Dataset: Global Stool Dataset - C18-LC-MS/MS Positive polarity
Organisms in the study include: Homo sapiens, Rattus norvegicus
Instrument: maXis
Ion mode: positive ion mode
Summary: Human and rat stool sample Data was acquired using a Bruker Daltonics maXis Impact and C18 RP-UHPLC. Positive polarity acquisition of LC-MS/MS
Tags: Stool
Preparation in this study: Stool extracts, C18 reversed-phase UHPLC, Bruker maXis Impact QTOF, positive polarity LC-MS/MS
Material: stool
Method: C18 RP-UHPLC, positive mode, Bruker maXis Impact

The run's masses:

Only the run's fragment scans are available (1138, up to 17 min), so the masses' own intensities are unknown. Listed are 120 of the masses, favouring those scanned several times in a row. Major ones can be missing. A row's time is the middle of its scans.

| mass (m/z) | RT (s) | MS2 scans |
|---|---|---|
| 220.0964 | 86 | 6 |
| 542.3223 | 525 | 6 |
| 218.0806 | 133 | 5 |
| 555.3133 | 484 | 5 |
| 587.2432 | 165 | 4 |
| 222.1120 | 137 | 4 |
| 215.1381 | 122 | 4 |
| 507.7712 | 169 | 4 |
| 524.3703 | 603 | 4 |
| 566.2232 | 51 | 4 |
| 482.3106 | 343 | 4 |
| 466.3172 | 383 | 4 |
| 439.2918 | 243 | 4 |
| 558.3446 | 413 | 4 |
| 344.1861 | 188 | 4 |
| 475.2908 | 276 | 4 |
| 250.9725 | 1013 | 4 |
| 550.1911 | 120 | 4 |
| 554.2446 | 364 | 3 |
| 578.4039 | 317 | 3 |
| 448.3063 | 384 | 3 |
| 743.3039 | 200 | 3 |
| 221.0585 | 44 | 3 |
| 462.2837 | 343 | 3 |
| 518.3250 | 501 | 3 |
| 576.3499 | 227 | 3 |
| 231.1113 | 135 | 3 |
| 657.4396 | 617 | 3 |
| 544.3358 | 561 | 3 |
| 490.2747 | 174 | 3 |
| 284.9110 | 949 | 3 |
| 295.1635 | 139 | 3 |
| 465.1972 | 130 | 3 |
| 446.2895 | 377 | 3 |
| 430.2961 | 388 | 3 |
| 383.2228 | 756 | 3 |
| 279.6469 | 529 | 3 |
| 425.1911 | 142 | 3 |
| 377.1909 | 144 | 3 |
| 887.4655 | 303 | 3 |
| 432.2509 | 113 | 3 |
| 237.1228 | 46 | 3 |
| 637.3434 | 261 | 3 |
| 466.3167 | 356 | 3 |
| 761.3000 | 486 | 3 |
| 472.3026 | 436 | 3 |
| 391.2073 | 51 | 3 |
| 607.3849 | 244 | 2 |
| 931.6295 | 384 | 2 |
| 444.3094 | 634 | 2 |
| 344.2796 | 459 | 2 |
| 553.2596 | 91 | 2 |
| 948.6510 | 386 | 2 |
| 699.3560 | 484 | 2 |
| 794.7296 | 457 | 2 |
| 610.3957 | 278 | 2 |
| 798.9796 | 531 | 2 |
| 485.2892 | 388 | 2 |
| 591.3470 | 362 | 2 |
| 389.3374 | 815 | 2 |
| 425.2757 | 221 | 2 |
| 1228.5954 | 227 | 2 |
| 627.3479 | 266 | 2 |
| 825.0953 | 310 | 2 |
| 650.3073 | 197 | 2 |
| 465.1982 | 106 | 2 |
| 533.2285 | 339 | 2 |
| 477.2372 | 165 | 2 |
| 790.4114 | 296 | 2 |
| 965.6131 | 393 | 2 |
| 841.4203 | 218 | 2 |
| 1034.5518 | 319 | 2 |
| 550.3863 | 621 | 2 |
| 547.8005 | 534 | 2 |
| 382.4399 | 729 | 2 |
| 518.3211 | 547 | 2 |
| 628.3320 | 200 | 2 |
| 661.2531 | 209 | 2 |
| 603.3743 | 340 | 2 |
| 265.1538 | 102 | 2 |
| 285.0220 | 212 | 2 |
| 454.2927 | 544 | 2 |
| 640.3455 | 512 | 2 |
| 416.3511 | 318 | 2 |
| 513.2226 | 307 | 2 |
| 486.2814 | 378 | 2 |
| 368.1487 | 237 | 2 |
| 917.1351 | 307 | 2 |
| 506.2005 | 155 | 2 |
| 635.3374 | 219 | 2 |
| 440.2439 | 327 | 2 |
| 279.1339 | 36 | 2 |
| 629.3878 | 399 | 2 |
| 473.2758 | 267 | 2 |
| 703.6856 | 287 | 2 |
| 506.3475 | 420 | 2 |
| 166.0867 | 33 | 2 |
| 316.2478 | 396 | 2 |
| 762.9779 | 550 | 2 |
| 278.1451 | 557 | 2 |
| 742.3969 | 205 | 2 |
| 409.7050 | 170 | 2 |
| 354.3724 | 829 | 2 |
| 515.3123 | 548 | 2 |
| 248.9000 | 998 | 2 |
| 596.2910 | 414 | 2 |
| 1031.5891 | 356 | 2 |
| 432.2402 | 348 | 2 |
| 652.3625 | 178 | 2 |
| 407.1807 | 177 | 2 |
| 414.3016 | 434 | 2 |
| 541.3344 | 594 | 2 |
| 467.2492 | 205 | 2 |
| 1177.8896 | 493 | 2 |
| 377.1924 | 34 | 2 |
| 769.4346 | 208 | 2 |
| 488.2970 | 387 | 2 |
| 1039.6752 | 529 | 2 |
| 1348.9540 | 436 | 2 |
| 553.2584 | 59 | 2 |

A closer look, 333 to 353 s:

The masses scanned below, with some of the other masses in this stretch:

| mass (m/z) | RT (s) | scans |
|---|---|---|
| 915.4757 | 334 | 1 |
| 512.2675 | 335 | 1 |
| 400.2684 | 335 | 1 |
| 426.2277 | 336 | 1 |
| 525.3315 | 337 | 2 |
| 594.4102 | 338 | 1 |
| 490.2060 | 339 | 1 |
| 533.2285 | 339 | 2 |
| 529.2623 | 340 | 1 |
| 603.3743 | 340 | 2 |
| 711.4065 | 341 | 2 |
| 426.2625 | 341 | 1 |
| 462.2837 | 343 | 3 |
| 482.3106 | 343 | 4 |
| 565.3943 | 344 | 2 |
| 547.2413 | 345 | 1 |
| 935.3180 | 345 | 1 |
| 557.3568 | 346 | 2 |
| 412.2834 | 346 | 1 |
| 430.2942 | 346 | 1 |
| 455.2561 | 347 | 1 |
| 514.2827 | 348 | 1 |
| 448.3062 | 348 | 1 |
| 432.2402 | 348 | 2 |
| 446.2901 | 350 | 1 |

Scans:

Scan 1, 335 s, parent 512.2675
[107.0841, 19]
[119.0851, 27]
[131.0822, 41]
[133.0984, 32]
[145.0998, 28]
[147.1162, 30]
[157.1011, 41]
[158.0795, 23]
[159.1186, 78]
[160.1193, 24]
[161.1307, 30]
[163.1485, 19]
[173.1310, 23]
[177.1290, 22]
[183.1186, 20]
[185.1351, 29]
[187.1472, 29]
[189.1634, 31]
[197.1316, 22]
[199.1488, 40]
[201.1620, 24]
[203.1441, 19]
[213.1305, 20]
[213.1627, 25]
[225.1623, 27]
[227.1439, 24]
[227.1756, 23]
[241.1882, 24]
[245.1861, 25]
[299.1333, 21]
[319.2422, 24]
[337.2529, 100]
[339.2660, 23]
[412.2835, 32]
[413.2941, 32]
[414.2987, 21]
Ion formula probably C26H42NO7S+.
Assigned peaks:
414.2987 = C26H40NO3+ (loss of H2O4S)
413.2941 = C26H39NO3+•
412.2835 = C26H38NO3+
339.2660 = C24H35O+
319.2422 = C24H31+
227.1439 = C16H19O+
225.1623 = C17H21+
213.1627 = C16H21+
213.1305 = C12H21OS+
203.1441 = C14H19O+
201.1620 = C15H21+
199.1488 = C15H19+
197.1316 = C15H17+
189.1634 = C14H21+
187.1472 = C14H19+
185.1351 = C11H21S+
183.1186 = C11H19S+
173.1310 = C13H17+
163.1485 = C12H19+
157.1011 = C12H13+
147.1162 = C11H15+
145.0998 = C11H13+
119.0851 = C9H11+
107.0841 = C8H11+

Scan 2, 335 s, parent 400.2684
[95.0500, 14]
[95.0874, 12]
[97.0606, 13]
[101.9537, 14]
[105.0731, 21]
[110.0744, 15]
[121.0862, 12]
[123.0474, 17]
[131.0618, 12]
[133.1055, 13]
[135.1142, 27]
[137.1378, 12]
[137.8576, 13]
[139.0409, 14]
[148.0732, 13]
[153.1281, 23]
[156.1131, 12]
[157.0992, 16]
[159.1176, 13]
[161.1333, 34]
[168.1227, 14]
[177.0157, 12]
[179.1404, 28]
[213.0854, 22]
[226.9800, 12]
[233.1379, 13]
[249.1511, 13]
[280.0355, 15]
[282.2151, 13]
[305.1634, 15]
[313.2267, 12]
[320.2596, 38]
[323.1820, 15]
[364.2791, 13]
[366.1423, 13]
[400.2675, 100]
Ion formula probably C21H38NO6+. Much of the strong signal is not assigned to this ion.

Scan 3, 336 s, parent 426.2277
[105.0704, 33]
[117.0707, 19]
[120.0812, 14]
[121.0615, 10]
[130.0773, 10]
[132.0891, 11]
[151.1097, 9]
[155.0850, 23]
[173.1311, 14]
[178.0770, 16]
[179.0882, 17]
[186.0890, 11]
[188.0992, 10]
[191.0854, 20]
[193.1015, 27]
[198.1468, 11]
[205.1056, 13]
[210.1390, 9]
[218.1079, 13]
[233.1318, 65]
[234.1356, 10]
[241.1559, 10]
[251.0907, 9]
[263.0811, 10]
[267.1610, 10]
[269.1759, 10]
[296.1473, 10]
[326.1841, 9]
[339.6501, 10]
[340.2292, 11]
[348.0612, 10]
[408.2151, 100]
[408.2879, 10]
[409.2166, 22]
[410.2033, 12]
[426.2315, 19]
Mass differences fit H2O to 408.2151. Small ions: 155.0850 C12H11+, 120.0812 C8H10N+, 117.0707 C9H9+, 105.0704 C8H9+. Formula candidates: C20H37NNaO5S+, score 0.16.

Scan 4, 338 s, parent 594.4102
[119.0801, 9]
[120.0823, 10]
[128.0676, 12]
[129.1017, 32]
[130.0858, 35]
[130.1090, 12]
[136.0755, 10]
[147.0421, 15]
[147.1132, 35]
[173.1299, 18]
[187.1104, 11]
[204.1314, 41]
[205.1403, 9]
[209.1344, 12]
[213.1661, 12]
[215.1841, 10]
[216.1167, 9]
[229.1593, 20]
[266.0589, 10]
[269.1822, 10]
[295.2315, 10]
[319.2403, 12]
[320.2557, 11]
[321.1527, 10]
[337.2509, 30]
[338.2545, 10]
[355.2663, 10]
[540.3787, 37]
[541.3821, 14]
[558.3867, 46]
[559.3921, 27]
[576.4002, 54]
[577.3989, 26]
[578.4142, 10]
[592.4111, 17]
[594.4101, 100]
Tentatively CC(CCC(=O)NCC(=O)NC(CCCCN)C(=O)O)C1CCC2C3C(O)CC4CC(O)CCC4(C)C3CC(O)C12C or a related isomer (C32H55N3O7, [M+H]+).
Assigned peaks:
594.4101 = C32H56N3O7+ precursor
576.4002 = C32H54N3O6+ (loss of H2O)
558.3867 = C32H52N3O5+ (loss of 2 H2O)
540.3787 = C32H50N3O4+ (loss of 3 H2O)
319.2403 = C24H31+
229.1593 = C16H21O+
187.1104 = C13H15O+
147.1132 = C6H15N2O2+
147.0421 = C7H5N3O+•
136.0755 = C8H10NO+
130.0858 = C6H12NO2+
129.1017 = C6H13N2O+
119.0801 = C4H11N2O2+

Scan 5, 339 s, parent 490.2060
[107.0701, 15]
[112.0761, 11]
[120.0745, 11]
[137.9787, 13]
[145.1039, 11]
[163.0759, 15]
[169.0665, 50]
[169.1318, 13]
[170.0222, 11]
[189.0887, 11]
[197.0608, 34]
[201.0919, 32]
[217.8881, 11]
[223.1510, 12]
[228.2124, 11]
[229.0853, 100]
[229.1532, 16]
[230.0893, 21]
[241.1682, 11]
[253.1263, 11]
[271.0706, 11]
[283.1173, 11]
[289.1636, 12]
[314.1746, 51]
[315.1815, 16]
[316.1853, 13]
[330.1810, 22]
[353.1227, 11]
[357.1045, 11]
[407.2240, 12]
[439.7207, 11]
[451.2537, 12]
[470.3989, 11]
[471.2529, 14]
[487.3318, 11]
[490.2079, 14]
Ion formula probably C25H32NO9+. This scan alone may not settle the call.

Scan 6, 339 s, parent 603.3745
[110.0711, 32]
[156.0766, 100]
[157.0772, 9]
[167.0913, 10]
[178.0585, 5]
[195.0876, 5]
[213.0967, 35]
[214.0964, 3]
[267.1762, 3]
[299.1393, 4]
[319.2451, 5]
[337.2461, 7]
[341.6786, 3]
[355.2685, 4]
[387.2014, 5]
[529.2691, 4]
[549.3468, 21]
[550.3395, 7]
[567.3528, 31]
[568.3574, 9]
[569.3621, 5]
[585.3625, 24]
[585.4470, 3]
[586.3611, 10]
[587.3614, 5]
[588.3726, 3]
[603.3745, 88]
C32H51N4O7+; most likely C32H50N4O7 as [M+H]+. No structure assigned.
Assigned peaks:
603.3745 = C32H51N4O7+ precursor
585.3625 = C32H49N4O6+ (loss of H2O)
567.3528 = C32H47N4O5+ (loss of 2 H2O)
387.2014 = C20H27N4O4+
195.0876 = C8H11N4O2+
156.0766 = C6H10N3O2+
110.0711 = C5H8N3+
Structure candidates for C32H50N4O7 [M+H]+, most likely first:
CC(CCC(=O)NCC(=O)NC(Cc1cnc[nH]1)C(=O)O)C1CCC2C3C(O)CC4CC(O)CCC4(C)C3CC(O)C12C (in silico): 0.13
CC(CCC(=O)NCC(=O)NC(Cc1cnc[nH]1)C(=O)O)C1CCC2C3C(O)C(O)C4CC(O)CCC4(C)C3CCC12C (in silico): 0.08
none of these: 0.79

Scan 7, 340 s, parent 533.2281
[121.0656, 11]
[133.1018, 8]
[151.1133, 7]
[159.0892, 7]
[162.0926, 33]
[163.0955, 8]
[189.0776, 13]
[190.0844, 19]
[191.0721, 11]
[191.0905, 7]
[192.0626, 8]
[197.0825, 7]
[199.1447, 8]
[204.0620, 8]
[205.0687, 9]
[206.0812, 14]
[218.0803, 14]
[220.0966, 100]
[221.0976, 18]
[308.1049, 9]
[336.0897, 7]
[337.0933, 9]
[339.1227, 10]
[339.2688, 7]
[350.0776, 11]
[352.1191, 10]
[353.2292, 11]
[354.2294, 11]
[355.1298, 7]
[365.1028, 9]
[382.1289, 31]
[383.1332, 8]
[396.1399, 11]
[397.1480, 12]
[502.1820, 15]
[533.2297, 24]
Ion formula probably C30H33N2O7+.
Assigned peaks:
533.2297 = C30H33N2O7+ precursor
502.1820 = C29H28NO7+ (loss of CH5N)
397.1480 = C29H19NO+•
382.1289 = C21H20NO6+
365.1028 = C21H17O6+
352.1191 = C20H18NO5+
350.0776 = C20H14O6+•
339.1227 = C20H19O5+
308.1049 = C22H14NO+
220.0966 = C12H14NO3+
218.0803 = C12H12NO3+
206.0812 = C11H12NO3+
205.0687 = C8H13O6+
199.1447 = C10H19N2O2+
191.0721 = C14H9N+•
189.0776 = C11H11NO2+•
133.1018 = C10H13+
121.0656 = C8H9O+
Structure candidates for C30H32N2O7 [M+H]+, most likely first:
COc1ccc(CN2C(=O)c3c(ccc(OC)c3OC)C2C2c3c(cc4c(c3OC)OCO4)CCN2C)cc1: 0.19
none of these: 0.81

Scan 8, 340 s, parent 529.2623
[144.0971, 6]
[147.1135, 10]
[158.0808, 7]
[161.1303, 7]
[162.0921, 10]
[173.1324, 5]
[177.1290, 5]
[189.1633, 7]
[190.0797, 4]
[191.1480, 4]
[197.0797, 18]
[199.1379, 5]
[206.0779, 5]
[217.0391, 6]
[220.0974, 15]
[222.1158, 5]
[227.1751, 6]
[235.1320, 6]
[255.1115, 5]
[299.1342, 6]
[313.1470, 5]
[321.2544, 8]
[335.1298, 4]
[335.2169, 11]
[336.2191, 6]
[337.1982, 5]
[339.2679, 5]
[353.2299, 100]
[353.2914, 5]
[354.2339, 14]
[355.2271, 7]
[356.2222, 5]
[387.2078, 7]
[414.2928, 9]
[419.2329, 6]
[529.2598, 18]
Ion formula probably C24H42NaO11+.
Assigned peaks:
529.2598 = C24H42NaO11+ precursor
355.2271 = C23H31O3+
353.2299 = C18H34NaO5+
335.2169 = C18H32NaO4+
335.1298 = C12H24NaO9+
313.1470 = C12H25O9+
299.1342 = C11H23O9+
235.1320 = C14H19O3+
197.0797 = C10H13O4+
189.1633 = C14H21+
173.1324 = C13H17+

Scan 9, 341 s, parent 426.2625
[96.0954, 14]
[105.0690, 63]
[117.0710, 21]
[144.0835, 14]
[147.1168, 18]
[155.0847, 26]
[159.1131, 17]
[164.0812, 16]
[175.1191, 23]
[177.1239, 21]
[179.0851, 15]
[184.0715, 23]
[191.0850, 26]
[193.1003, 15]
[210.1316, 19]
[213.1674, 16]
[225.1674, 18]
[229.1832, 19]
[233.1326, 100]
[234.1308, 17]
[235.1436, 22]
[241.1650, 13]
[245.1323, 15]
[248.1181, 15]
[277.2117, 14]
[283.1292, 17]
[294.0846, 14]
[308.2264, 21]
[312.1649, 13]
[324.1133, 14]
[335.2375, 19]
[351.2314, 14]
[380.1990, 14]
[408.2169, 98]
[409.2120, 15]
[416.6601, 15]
Mass differences fit C2H5NO2 to 351.2314. Small ions: 155.0847 C12H11+, 147.1168 C11H15+.

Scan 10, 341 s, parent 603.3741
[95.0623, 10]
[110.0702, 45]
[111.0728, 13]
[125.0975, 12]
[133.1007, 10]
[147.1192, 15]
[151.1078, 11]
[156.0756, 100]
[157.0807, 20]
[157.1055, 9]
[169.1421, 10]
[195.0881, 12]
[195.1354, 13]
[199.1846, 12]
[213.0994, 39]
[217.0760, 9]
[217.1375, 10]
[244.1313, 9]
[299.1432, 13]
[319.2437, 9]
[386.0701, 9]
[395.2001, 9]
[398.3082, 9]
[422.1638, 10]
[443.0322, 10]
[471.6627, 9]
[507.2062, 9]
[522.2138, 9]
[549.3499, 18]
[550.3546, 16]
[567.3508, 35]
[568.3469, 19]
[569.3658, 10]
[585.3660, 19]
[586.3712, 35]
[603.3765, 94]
C32H51N4O7+; most likely C32H50N4O7 as [M+H]+. No structure assigned.
Assigned peaks:
603.3765 = C32H51N4O7+ precursor
586.3712 = C32H50N4O6+•
585.3660 = C32H49N4O6+ (loss of H2O)
567.3508 = C32H47N4O5+ (loss of 2 H2O)
549.3499 = C30H49N2O7+ (loss of C2H2N2)
319.2437 = C24H31+
299.1432 = C22H19O+
213.0994 = C10H15NO4+•
195.1354 = C10H17N3O+•
195.0881 = C8H11N4O2+
156.0756 = C6H10N3O2+
151.1078 = C5H15N2O3+
133.1007 = C10H13+
110.0702 = C5H8N3+
Structure candidates for C32H50N4O7 [M+H]+, most likely first:
CC(CCC(=O)NCC(=O)NC(Cc1cnc[nH]1)C(=O)O)C1CCC2C3C(O)C(O)C4CC(O)CCC4(C)C3CCC12C (in silico): 0.14
CC(CCC(=O)NCC(=O)NC(Cc1cnc[nH]1)C(=O)O)C1CCC2C3C(O)CC4CC(O)CCC4(C)C3CC(O)C12C (in silico): 0.09
CC(CCC(=O)NCC(=O)O)C1CCC2C3C(O)CC4CC(O)CCC4(C)C3CC(NC(Cc3cnc[nH]3)C(=O)O)C12C: 0.03
none of these: 0.74

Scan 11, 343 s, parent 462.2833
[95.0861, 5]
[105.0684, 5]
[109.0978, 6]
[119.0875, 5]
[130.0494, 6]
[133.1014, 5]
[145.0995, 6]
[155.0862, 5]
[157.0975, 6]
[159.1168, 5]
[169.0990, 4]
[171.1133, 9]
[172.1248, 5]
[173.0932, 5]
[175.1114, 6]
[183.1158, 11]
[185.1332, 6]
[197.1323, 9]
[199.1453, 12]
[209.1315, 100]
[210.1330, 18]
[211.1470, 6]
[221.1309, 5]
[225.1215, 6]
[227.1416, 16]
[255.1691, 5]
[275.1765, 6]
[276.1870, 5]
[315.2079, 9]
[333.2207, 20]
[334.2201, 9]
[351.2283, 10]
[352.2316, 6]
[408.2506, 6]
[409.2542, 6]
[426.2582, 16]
Composition C26H40NO6+; not identified further.
Assigned peaks:
408.2506 = C26H34NO3+ (loss of 3 H2O)
334.2201 = C16H32NO6+
333.2207 = C24H29O+
315.2079 = C24H27+
227.1416 = C16H19O+
221.1309 = C17H17+
211.1470 = C16H19+
209.1315 = C16H17+
197.1323 = C15H17+
185.1332 = C14H17+
183.1158 = C14H15+
175.1114 = C12H15O+
159.1168 = C12H15+
155.0862 = C12H11+
133.1014 = C10H13+
130.0494 = C5H8NO3+
105.0684 = C8H9+
95.0861 = C7H11+

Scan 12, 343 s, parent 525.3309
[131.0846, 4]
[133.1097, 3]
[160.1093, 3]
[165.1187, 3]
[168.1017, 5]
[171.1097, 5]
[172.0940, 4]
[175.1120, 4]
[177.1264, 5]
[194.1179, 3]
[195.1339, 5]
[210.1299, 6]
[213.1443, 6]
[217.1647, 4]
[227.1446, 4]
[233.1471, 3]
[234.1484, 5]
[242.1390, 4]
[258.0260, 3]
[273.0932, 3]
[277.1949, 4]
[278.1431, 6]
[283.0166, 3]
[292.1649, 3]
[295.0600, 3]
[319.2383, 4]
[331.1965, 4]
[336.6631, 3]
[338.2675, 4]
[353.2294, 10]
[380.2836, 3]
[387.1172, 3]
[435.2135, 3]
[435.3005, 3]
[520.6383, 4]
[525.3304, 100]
Ion formula probably C31H45N2O5+. This ion alone may not settle the call.

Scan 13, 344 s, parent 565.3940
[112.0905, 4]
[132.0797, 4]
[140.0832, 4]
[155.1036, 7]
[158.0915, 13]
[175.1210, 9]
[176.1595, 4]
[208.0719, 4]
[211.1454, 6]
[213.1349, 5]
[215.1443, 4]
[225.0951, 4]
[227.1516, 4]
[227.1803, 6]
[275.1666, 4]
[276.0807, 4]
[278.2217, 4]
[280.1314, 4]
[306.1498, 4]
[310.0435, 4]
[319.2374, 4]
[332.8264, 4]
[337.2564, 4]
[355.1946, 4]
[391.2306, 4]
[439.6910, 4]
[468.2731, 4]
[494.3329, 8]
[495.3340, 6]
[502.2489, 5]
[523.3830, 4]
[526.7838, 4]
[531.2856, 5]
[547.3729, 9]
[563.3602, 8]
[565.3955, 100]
Tentatively Arg-CA, CC(CCC(=O)NC(CCCNC(=N)N)C(=O)O)C1CCC2C3C(O)CC4CC(O)CCC4(C)C3CC(O)C12C or a related isomer (C30H52N4O6, [M+H]+). This scan alone may not settle the call.
Assigned peaks:
565.3955 = C30H53N4O6+ precursor
523.3830 = C28H51N4O5+ (loss of C2H2O)
495.3340 = C29H43N4O3+
391.2306 = C20H31N4O4+
355.1946 = C16H27N4O5+
337.2564 = C17H37O6+
319.2374 = C19H31N2O2+
306.1498 = C20H20NO2+
280.1314 = C18H18NO2+
278.2217 = C16H28N3O+
275.1666 = C20H21N+•
227.1803 = C17H23+
213.1349 = C9H17N4O2+
208.0719 = C9H10N3O3+
158.0915 = C6H12N3O2+
132.0797 = C9H10N+

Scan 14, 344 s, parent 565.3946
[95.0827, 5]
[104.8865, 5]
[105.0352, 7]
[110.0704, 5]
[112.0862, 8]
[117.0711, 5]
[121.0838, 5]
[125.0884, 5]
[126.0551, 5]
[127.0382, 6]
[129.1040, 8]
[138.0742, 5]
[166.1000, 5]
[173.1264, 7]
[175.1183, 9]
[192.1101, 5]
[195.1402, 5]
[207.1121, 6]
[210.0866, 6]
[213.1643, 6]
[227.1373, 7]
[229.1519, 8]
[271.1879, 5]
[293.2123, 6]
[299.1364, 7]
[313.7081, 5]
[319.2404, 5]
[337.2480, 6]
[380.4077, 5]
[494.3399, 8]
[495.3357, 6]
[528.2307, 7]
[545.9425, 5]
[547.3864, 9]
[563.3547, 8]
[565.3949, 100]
Tentatively Arg-CA, CC(CCC(=O)NC(CCCNC(=N)N)C(=O)O)C1CCC2C3C(O)CC4CC(O)CCC4(C)C3CC(O)C12C or a related isomer (C30H52N4O6, [M+H]+). This scan alone may not settle the call.
Assigned peaks:
565.3949 = C30H53N4O6+ precursor
547.3864 = C30H51N4O5+ (loss of H2O)
494.3399 = C30H44N3O3+
337.2480 = C19H33N2O3+
293.2123 = C18H29O3+
227.1373 = C11H19N2O3+
213.1643 = C16H21+
210.0866 = C9H12N3O3+
207.1121 = C11H15N2O2+
175.1183 = C6H15N4O2+
127.0382 = C6H7O3+
126.0551 = C6H8NO2+
112.0862 = C5H10N3+
110.0704 = C5H8N3+

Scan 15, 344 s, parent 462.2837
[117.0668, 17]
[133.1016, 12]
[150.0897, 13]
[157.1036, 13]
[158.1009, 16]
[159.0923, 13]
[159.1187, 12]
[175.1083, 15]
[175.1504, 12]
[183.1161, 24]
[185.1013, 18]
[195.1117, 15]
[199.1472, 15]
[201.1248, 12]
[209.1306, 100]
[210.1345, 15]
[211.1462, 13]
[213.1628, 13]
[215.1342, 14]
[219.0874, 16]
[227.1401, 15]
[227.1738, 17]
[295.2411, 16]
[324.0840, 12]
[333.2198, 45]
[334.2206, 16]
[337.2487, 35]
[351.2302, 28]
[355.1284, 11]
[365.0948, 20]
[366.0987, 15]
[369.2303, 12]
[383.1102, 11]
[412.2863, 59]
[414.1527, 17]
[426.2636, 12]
C26H40NO6+; most likely C26H39NO6 as [M+H]+. No structure assigned.

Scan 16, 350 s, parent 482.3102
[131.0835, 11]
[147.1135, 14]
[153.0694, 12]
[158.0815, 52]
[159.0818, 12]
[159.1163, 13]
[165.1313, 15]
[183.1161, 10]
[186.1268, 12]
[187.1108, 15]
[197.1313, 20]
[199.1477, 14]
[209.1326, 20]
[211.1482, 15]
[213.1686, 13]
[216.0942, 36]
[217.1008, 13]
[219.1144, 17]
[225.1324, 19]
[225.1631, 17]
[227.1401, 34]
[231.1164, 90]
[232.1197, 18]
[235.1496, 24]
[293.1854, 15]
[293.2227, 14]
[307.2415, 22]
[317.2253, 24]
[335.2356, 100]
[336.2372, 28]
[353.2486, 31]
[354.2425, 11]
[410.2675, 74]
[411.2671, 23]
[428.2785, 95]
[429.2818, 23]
Ion formula probably C26H44NO7+. This ion alone may not settle the call.
Assigned peaks:
428.2785 = C26H38NO4+ (loss of 3 H2O)
410.2675 = C26H36NO3+
354.2425 = C23H32NO2+
353.2486 = C24H33O2+
335.2356 = C24H31O+
317.2253 = C24H29+
307.2415 = C23H31+
231.1164 = C18H15+
225.1631 = C17H21+
225.1324 = C9H21O6+
217.1008 = C17H13+
216.0942 = C17H12+•
211.1482 = C16H19+
209.1326 = C16H17+
199.1477 = C15H19+
197.1313 = C15H17+
187.1108 = C13H15O+
186.1268 = C13H16N+
183.1161 = C14H15+
159.1163 = C12H15+
158.0815 = C7H12NO3+
153.0694 = C12H9+

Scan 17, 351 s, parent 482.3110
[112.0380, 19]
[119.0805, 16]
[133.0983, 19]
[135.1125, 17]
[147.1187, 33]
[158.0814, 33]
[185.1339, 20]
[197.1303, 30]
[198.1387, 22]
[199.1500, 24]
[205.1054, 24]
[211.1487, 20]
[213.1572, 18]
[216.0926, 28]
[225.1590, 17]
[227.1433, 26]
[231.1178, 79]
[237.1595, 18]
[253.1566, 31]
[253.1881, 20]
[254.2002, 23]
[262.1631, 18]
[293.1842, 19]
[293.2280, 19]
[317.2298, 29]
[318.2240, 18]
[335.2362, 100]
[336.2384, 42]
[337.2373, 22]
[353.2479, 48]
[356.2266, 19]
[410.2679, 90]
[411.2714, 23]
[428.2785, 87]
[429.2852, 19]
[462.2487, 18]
Ion formula probably C26H44NO7+. This ion alone may not settle the call.
Assigned peaks:
429.2852 = C23H41O7+ (loss of C3H3N)
428.2785 = C26H38NO4+ (loss of 3 H2O)
410.2679 = C26H36NO3+
353.2479 = C24H33O2+
337.2373 = C20H33O4+
335.2362 = C24H31O+
317.2298 = C17H33O5+
262.1631 = C12H24NO5+
253.1566 = C18H21O+
231.1178 = C18H15+
227.1433 = C16H19O+
216.0926 = C17H12+•
211.1487 = C16H19+
205.1054 = C9H17O5+
198.1387 = C15H18+•
158.0814 = C7H12NO3+
112.0380 = C5H6NO2+

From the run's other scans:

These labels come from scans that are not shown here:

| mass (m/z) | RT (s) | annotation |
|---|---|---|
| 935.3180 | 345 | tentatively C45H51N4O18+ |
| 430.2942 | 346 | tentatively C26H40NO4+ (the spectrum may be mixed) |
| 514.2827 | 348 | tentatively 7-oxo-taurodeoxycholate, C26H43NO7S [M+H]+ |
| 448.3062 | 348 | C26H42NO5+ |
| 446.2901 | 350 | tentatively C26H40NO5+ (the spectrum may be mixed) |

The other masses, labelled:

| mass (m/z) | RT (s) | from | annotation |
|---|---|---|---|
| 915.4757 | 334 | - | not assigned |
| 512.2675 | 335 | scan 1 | tentatively C26H42NO7S+ |
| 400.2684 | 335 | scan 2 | tentatively C21H38NO6+ (the spectrum may be mixed) |
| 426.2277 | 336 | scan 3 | not assigned |
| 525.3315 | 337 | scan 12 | tentatively C31H45N2O5+ |
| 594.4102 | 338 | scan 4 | tentatively CC(CCC(=O)NCC(=O)NC(CCCCN)C(=O)O)C1CCC2C3C(O)CC4CC(O)CCC4(C)C3CC(O)C12C or an isomer, C32H55N3O7 [M+H]+ |
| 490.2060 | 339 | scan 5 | tentatively C25H32NO9+ |
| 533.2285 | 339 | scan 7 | tentatively C30H33N2O7+ |
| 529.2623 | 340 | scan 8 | tentatively C24H42NaO11+ |
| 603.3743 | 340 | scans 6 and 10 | probably C32H50N4O7 [M+H]+ |
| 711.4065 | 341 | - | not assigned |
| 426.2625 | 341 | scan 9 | not assigned |
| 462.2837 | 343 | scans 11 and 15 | probably C26H39NO6 [M+H]+ |
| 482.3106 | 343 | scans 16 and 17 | tentatively C26H44NO7+ |
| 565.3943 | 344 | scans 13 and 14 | tentatively Arg-CA or an isomer, C30H52N4O6 [M+H]+ |
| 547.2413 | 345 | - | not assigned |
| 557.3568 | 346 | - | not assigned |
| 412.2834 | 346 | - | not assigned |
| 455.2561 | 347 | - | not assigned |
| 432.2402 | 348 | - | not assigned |